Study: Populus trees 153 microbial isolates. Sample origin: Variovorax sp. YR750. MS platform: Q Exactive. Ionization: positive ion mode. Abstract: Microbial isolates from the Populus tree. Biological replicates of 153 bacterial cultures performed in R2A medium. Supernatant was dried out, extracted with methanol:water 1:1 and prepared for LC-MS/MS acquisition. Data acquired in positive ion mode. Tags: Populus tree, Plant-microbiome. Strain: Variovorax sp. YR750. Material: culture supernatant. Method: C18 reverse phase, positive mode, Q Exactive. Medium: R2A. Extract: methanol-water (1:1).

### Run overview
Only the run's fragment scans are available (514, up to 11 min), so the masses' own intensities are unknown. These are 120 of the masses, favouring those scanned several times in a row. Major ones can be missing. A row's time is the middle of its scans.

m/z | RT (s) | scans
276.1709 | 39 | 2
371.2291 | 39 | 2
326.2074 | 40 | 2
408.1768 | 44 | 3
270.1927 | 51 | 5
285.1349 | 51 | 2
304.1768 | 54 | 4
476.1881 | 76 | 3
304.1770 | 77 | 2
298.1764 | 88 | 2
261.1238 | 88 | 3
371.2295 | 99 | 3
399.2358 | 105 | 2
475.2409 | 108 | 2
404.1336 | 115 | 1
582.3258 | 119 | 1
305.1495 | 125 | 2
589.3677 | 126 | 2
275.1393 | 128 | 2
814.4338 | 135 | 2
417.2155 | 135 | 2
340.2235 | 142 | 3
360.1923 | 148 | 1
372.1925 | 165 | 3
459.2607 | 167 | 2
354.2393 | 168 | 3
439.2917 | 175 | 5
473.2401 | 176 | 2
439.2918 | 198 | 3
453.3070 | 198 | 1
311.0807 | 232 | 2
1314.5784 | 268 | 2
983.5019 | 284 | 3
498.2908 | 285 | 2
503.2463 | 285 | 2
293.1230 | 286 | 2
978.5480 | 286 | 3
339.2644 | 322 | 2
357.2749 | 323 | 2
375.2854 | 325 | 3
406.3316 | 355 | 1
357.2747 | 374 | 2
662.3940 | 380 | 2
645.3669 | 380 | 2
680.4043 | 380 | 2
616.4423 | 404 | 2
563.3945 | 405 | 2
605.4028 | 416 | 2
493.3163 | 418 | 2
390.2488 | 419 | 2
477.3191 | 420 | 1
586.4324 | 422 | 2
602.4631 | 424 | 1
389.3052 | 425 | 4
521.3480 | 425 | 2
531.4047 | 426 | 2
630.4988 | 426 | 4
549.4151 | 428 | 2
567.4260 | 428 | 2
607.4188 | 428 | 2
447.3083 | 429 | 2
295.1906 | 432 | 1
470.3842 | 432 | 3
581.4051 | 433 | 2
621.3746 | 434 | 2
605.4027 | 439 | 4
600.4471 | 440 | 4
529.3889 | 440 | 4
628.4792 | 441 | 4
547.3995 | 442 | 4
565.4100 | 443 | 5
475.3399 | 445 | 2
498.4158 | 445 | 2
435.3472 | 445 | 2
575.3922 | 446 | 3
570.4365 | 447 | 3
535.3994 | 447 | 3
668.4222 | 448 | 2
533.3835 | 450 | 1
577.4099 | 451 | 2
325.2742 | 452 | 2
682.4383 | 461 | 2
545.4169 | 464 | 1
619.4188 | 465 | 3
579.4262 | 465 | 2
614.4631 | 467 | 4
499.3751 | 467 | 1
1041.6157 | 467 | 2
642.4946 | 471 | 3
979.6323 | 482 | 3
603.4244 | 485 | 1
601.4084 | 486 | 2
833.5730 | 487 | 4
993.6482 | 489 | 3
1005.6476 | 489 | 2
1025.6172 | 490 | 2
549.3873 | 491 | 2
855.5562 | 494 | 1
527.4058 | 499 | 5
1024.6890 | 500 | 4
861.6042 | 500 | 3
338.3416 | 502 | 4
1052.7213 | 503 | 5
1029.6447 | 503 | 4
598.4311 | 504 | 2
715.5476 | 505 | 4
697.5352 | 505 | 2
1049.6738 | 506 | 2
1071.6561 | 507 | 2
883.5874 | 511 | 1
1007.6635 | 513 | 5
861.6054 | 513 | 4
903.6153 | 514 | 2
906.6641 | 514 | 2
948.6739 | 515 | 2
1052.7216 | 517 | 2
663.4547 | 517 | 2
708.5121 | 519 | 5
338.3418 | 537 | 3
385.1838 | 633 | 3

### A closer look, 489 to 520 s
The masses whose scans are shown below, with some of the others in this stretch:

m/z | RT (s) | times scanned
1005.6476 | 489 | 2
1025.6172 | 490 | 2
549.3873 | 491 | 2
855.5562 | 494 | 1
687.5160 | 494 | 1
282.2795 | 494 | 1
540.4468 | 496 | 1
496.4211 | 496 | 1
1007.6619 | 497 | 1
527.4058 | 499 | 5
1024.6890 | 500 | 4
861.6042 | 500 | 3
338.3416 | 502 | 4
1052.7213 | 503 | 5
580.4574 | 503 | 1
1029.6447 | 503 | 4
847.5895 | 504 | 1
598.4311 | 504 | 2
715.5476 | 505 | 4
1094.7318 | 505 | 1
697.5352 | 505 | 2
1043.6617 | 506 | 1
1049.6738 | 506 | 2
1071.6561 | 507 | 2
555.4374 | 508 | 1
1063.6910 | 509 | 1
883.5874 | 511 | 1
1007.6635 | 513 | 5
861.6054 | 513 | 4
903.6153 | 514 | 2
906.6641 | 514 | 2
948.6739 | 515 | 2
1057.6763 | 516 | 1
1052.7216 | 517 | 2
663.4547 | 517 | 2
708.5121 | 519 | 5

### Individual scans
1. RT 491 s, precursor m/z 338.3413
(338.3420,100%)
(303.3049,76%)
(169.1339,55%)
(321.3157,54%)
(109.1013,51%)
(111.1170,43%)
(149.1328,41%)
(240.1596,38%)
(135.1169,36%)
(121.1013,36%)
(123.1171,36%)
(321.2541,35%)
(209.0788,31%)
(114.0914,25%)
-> Tentatively the lipid FA 22:1 amide (C22H43NO, [M+H]+).
Peak assignments: m/z 109.1013 C8H13+; m/z 111.1170 C8H15+; m/z 114.0914 C6H12NO+; m/z 121.1013 C9H13+; m/z 123.1171 C9H15+; m/z 135.1169 C10H15+; m/z 149.1328 C11H17+; m/z 303.3049 C22H39+ loss of H2O + NH3; m/z 321.3157 C22H41O+ loss of NH3; m/z 338.3420 C22H44NO+ precursor

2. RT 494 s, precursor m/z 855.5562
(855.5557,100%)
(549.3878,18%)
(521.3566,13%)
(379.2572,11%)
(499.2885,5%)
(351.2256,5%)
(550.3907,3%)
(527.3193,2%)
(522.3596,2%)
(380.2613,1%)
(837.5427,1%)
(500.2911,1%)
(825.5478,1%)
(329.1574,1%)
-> C43H80N2NaO13+; most likely C43H80N2O13 as [M+Na]+. No structure assigned. This ion alone may not settle the call.
Peak assignments: m/z 351.2256 C17H32N2NaO4+; m/z 379.2572 C19H36N2NaO4+; m/z 521.3566 C27H50N2NaO6+; m/z 549.3878 C29H54N2NaO6+; m/z 837.5427 C43H78N2NaO12+ loss of H2O; m/z 855.5557 C43H80N2NaO13+ precursor

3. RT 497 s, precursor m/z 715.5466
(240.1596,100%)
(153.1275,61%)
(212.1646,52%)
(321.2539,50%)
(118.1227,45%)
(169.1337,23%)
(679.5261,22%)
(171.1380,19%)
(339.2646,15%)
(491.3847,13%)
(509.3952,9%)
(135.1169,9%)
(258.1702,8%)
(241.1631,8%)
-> C39H75N2O9+; most likely C39H74N2O9 as [M+H]+. No structure assigned.
Peak assignments: m/z 118.1227 C6H16NO+; m/z 135.1169 C10H15+; m/z 153.1275 C10H17O+; m/z 169.1337 C9H17N2O+; m/z 171.1380 C10H19O2+; m/z 212.1646 C12H22NO2+; m/z 240.1596 C13H22NO3+; m/z 258.1702 C13H24NO4+; m/z 321.2539 C19H33N2O2+; m/z 339.2646 C19H35N2O3+; m/z 509.3952 C29H53N2O5+; m/z 679.5261 C39H71N2O7+ loss of 2 H2O

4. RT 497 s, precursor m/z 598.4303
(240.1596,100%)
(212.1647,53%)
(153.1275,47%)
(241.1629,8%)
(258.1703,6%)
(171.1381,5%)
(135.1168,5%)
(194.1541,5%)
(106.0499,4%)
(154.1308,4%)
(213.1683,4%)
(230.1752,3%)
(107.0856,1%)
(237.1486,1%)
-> Tentative composition C33H60NO8+.
Peak assignments: m/z 106.0499 C3H8NO3+; m/z 135.1168 C10H15+; m/z 153.1275 C10H17O+; m/z 171.1381 C10H19O2+; m/z 194.1541 C12H20NO+; m/z 212.1647 C12H22NO2+; m/z 240.1596 C13H22NO3+; m/z 258.1703 C13H24NO4+

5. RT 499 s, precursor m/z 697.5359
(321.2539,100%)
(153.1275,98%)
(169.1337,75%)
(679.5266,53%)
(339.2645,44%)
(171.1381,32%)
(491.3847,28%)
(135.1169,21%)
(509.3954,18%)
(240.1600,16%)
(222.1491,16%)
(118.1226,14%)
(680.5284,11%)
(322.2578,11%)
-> Elutes with scan 3, and the two masses fit one molecule, C39H74N2O9, as [M+H]+ there and [M+H-H2O]+ here. The ion is then C39H73N2O8+.
Peak assignments: m/z 118.1226 C6H16NO+; m/z 135.1169 C10H15+; m/z 153.1275 C10H17O+; m/z 169.1337 C9H17N2O+; m/z 171.1381 C10H19O2+; m/z 222.1491 C13H20NO2+; m/z 240.1600 C13H22NO3+; m/z 321.2539 C19H33N2O2+; m/z 339.2645 C19H35N2O3+; m/z 491.3847 C29H51N2O4+; m/z 509.3954 C29H53N2O5+; m/z 679.5266 C39H71N2O7+ loss of H2O

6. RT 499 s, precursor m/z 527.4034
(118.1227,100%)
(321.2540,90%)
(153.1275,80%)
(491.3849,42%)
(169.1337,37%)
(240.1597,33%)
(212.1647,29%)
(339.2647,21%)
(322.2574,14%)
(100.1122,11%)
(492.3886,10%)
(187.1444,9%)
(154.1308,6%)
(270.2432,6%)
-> C29H55N2O6+; most likely C29H54N2O6 as [M+H]+. No structure assigned.
Peak assignments: m/z 100.1122 C6H14N+; m/z 118.1227 C6H16NO+; m/z 153.1275 C10H17O+; m/z 169.1337 C9H17N2O+; m/z 187.1444 C9H19N2O2+; m/z 212.1647 C12H22NO2+; m/z 240.1597 C13H22NO3+; m/z 270.2432 C16H32NO2+; m/z 321.2540 C19H33N2O2+; m/z 339.2647 C19H35N2O3+; m/z 491.3849 C29H51N2O4+ loss of 2 H2O

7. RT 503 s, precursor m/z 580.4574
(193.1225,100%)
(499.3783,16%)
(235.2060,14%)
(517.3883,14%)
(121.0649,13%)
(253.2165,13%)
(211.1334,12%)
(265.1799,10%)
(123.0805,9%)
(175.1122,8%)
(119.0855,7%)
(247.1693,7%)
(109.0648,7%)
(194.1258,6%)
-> Tentative composition C34H62NO6+.
Peak assignments: m/z 109.0648 C7H9O+; m/z 119.0855 C9H11+; m/z 121.0649 C8H9O+; m/z 123.0805 C8H11O+; m/z 175.1122 C12H15O+; m/z 193.1225 C12H17O2+; m/z 211.1334 C12H19O3+; m/z 235.2060 C16H27O+; m/z 247.1693 C16H23O2+; m/z 253.2165 C16H29O2+; m/z 265.1799 C16H25O3+; m/z 499.3783 C32H51O4+; m/z 517.3883 C32H53O5+

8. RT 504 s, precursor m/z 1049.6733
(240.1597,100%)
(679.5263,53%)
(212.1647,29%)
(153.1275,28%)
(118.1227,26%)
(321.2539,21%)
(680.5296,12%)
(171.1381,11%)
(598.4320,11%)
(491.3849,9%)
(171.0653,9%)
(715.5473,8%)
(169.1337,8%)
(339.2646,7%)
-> C53H97N2O18+; most likely C53H96N2O18 as [M+H]+. No structure assigned.
Ranked candidates for C53H96N2O18 [M+H]+: CCCCCCCC(CC(=O)NC(CO)C(=O)NC(CO)CC(C)C)OC(=O)CC(CCCCCCC)OC(=O)CC(CCCCCCC)OC1OC(C)C(O)C(OC2OC(C)C(O)C(OC(C)=O)C2O)C1O (0.10); CCCCCCCC(CC(=O)NC(CO)C(=O)NC(CO)CC(C)C)OC(=O)CC(CCCCCCC)OC(=O)CC(CCCCCCC)OC1OC(C)C(O)C(OC2OC(C)C(OC(C)=O)C(O)C2O)C1O (0.06); CCCCCCCC(CC(=O)NC(CO)C(=O)NC(CO)CC(C)C)OC(=O)CC(CCCCCCC)OC(=O)CC(CCCCCCC)OC1OC(C)C(O)C(OC2OC(C)C(O)C(O)C2OC(C)=O)C1O (0.03); something else (0.81)
Peak assignments: m/z 118.1227 C6H16NO+; m/z 153.1275 C10H17O+; m/z 169.1337 C9H17N2O+; m/z 171.0653 C8H11O4+; m/z 171.1381 C10H19O2+; m/z 212.1647 C12H22NO2+; m/z 240.1597 C13H22NO3+; m/z 321.2539 C19H33N2O2+; m/z 339.2646 C19H35N2O3+; m/z 491.3849 C29H51N2O4+; m/z 598.4320 C33H60NO8+; m/z 679.5263 C39H71N2O7+; m/z 715.5473 C39H75N2O9+

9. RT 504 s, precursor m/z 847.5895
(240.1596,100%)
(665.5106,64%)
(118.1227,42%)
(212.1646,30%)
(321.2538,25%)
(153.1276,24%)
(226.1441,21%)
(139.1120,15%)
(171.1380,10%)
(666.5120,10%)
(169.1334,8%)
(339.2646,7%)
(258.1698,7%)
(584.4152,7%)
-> C44H83N2O13+; most likely C44H82N2O13 as [M+H]+. No structure assigned.
Peak assignments: m/z 118.1227 C6H16NO+; m/z 139.1120 C9H15O+; m/z 153.1276 C10H17O+; m/z 169.1334 C9H17N2O+; m/z 171.1380 C10H19O2+; m/z 212.1646 C12H22NO2+; m/z 226.1441 C12H20NO3+; m/z 240.1596 C13H22NO3+; m/z 258.1698 C13H24NO4+; m/z 321.2538 C19H33N2O2+; m/z 339.2646 C19H35N2O3+; m/z 584.4152 C32H58NO8+; m/z 665.5106 C38H69N2O7+

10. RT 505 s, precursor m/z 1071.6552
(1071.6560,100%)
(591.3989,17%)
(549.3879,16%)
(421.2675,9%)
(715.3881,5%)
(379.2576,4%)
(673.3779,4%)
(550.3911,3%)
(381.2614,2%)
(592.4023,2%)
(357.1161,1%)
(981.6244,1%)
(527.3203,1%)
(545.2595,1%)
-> Appears at about the same time as scan 8, and together they fit one molecule, C53H96N2O18, as [M+H]+ there and [M+Na]+ here. So this ion is probably C53H96N2NaO18+.
Ranked candidates for C53H96N2O18 [M+Na]+: CCCCCCCC(CC(=O)NC(CO)C(=O)NC(CO)CC(C)C)OC(=O)CC(CCCCCCC)OC(=O)CC(CCCCCCC)OC1OC(C)C(O)C(OC2OC(C)C(O)C(OC(C)=O)C2O)C1O (0.10); CCCCCCCC(CC(=O)NC(CO)C(=O)NC(CO)CC(C)C)OC(=O)CC(CCCCCCC)OC(=O)CC(CCCCCCC)OC1OC(C)C(O)C(OC2OC(C)C(OC(C)=O)C(O)C2O)C1O (0.08); CCCCCCCC(CC(=O)NC(CO)C(=O)NC(CO)CC(C)C)OC(=O)CC(CCCCCCC)OC(=O)CC(CCCCCCC)OC1OC(C)C(O)C(OC2OC(C)C(O)C(O)C2OC(C)=O)C1O (0.03); something else (0.79)
Peak assignments: m/z 357.1161 C14H22NaO9+; m/z 379.2576 C19H36N2NaO4+; m/z 421.2675 C21H38N2NaO5+; m/z 1071.6560 C53H96N2NaO18+ precursor

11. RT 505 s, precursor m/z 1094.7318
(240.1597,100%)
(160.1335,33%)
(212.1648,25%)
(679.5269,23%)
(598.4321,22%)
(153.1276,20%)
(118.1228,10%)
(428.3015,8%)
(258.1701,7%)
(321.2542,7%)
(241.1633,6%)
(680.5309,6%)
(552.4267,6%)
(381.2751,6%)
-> Low-mass fragments fit 160.1335 C8H18NO2+, 153.1276 C10H17O+, 118.1228 C6H16NO+.

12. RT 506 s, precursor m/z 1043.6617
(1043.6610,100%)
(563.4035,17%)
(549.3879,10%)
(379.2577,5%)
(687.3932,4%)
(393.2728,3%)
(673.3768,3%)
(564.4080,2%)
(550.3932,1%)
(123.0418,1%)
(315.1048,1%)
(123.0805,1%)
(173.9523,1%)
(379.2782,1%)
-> Tentative composition C52H96N2NaO17+. This ion alone may not settle the call.

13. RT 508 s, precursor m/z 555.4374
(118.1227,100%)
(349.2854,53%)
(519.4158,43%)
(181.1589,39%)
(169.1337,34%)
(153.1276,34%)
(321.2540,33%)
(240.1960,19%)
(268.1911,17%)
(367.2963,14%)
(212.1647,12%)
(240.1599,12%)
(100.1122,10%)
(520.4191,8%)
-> C31H59N2O6+; most likely C31H58N2O6 as [M+H]+. No structure assigned.
Peak assignments: m/z 100.1122 C6H14N+; m/z 118.1227 C6H16NO+; m/z 153.1276 C10H17O+; m/z 169.1337 C9H17N2O+; m/z 181.1589 C12H21O+; m/z 212.1647 C12H22NO2+; m/z 240.1599 C13H22NO3+; m/z 240.1960 C14H26NO2+; m/z 268.1911 C15H26NO3+; m/z 321.2540 C19H33N2O2+; m/z 349.2854 C21H37N2O2+; m/z 367.2963 C21H39N2O3+; m/z 519.4158 C31H55N2O4+ loss of 2 H2O

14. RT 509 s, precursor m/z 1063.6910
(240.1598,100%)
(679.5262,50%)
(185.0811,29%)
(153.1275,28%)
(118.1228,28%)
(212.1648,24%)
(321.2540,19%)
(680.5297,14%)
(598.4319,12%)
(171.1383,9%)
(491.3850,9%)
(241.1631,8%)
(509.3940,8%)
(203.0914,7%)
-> C54H99N2O18+; most likely C54H98N2O18 as [M+H]+. No structure assigned. Likely class: Carboxylic acids and derivatives.
Peak assignments: m/z 118.1228 C6H16NO+; m/z 153.1275 C10H17O+; m/z 171.1383 C10H19O2+; m/z 185.0811 C9H13O4+; m/z 203.0914 C9H15O5+; m/z 212.1648 C12H22NO2+; m/z 240.1598 C13H22NO3+; m/z 321.2540 C19H33N2O2+; m/z 491.3850 C29H51N2O4+; m/z 509.3940 C29H53N2O5+; m/z 598.4319 C33H60NO8+; m/z 679.5262 C39H71N2O7+

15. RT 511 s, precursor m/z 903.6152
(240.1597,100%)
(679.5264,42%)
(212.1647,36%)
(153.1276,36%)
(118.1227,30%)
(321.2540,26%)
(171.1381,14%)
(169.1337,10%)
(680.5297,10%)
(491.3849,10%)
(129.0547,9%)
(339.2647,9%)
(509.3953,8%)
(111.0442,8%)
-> Low-mass fragments fit 171.1381 C10H19O2+, 169.1337 C9H17N2O+, 153.1276 C10H17O+, 129.0547 C6H9O3+, 118.1227 C6H16NO+, 111.0442 C6H7O2+.

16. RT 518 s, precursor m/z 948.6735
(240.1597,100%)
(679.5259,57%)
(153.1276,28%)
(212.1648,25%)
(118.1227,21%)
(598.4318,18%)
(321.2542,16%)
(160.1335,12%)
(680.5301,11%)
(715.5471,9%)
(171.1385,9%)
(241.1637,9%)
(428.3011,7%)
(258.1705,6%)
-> Low-mass fragments fit 171.1385 C10H19O2+, 160.1335 C8H18NO2+, 153.1276 C10H17O+, 118.1227 C6H16NO+.

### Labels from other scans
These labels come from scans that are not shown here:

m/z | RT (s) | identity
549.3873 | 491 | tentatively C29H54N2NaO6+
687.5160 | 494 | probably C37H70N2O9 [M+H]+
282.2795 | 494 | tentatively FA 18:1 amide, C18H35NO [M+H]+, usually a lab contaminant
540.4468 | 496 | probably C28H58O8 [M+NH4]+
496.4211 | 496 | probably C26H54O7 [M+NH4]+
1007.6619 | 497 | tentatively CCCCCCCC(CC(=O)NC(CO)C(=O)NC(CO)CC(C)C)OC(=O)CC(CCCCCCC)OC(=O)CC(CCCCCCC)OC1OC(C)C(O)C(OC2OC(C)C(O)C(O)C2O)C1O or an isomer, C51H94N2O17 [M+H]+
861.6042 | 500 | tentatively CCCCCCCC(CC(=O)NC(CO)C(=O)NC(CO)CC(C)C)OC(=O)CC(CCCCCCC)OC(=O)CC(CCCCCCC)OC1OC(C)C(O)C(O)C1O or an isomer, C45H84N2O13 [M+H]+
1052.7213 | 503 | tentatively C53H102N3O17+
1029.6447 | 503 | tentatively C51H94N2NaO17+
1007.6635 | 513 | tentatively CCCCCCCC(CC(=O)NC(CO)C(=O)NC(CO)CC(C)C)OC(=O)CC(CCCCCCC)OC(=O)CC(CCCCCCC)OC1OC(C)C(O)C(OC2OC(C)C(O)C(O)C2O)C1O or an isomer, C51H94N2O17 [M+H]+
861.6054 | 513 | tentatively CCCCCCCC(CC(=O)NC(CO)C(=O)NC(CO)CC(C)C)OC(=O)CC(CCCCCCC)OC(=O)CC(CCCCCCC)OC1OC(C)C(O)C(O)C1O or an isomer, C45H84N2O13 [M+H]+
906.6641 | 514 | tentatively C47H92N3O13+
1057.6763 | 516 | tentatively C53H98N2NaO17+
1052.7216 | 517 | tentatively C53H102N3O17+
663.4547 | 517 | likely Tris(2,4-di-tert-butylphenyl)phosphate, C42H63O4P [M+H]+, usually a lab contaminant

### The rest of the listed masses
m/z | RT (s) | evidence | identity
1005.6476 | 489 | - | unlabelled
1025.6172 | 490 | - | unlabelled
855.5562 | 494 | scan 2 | probably C43H80N2O13 [M+Na]+
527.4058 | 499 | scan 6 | probably C29H54N2O6 [M+H]+
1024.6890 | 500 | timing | probably [M+NH4]+ of the molecule that gives 1007.6619 (C51H94N2O17)
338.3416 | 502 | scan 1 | tentatively FA 22:1 amide, C22H43NO [M+H]+, usually a lab contaminant
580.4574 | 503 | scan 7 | tentatively C34H62NO6+
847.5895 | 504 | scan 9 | probably C44H82N2O13 [M+H]+
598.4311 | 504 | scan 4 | tentatively C33H60NO8+
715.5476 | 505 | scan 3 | probably C39H74N2O9 [M+H]+
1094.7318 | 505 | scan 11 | unlabelled
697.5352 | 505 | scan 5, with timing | probably [M+H-H2O]+ of the molecule that gives 715.5476 (C39H74N2O9)
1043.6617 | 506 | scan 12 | tentatively C52H96N2NaO17+
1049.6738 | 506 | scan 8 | probably C53H96N2O18 [M+H]+
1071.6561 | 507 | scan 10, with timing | probably [M+Na]+ of the molecule that gives 1049.6738 (C53H96N2O18)
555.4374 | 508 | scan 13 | probably C31H58N2O6 [M+H]+
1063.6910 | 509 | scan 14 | probably C54H98N2O18 [M+H]+
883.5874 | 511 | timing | probably [M+Na]+ of the molecule that gives 861.6054 (C45H84N2O13)
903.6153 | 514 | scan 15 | unlabelled
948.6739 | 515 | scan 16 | unlabelled
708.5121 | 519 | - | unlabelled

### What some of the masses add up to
- At 497 s, 2 masses probably come from one molecule, tentatively CCCCCCCC(CC(=O)NC(CO)C(=O)NC(CO)CC(C)C)OC(=O)CC(CCCCCCC)OC(=O)CC(CCCCCCC)OC1OC(C)C(O)C(OC2OC(C)C(O)C(O)C2O)C1O or an isomer (C51H94N2O17): 1007.6619 [M+H]+ and 1024.6890 [M+NH4]+.
- At 505 s, 2 masses probably come from one molecule, C39H74N2O9: 715.5476 [M+H]+ and 697.5352 [M+H-H2O]+.
- At 506 s, 2 masses probably come from one molecule, C53H96N2O18: 1049.6738 [M+H]+ and 1071.6561 [M+Na]+.
- At 513 s, 2 masses probably come from one molecule, tentatively CCCCCCCC(CC(=O)NC(CO)C(=O)NC(CO)CC(C)C)OC(=O)CC(CCCCCCC)OC(=O)CC(CCCCCCC)OC1OC(C)C(O)C(O)C1O or an isomer (C45H84N2O13): 861.6054 [M+H]+ and 883.5874 [M+Na]+.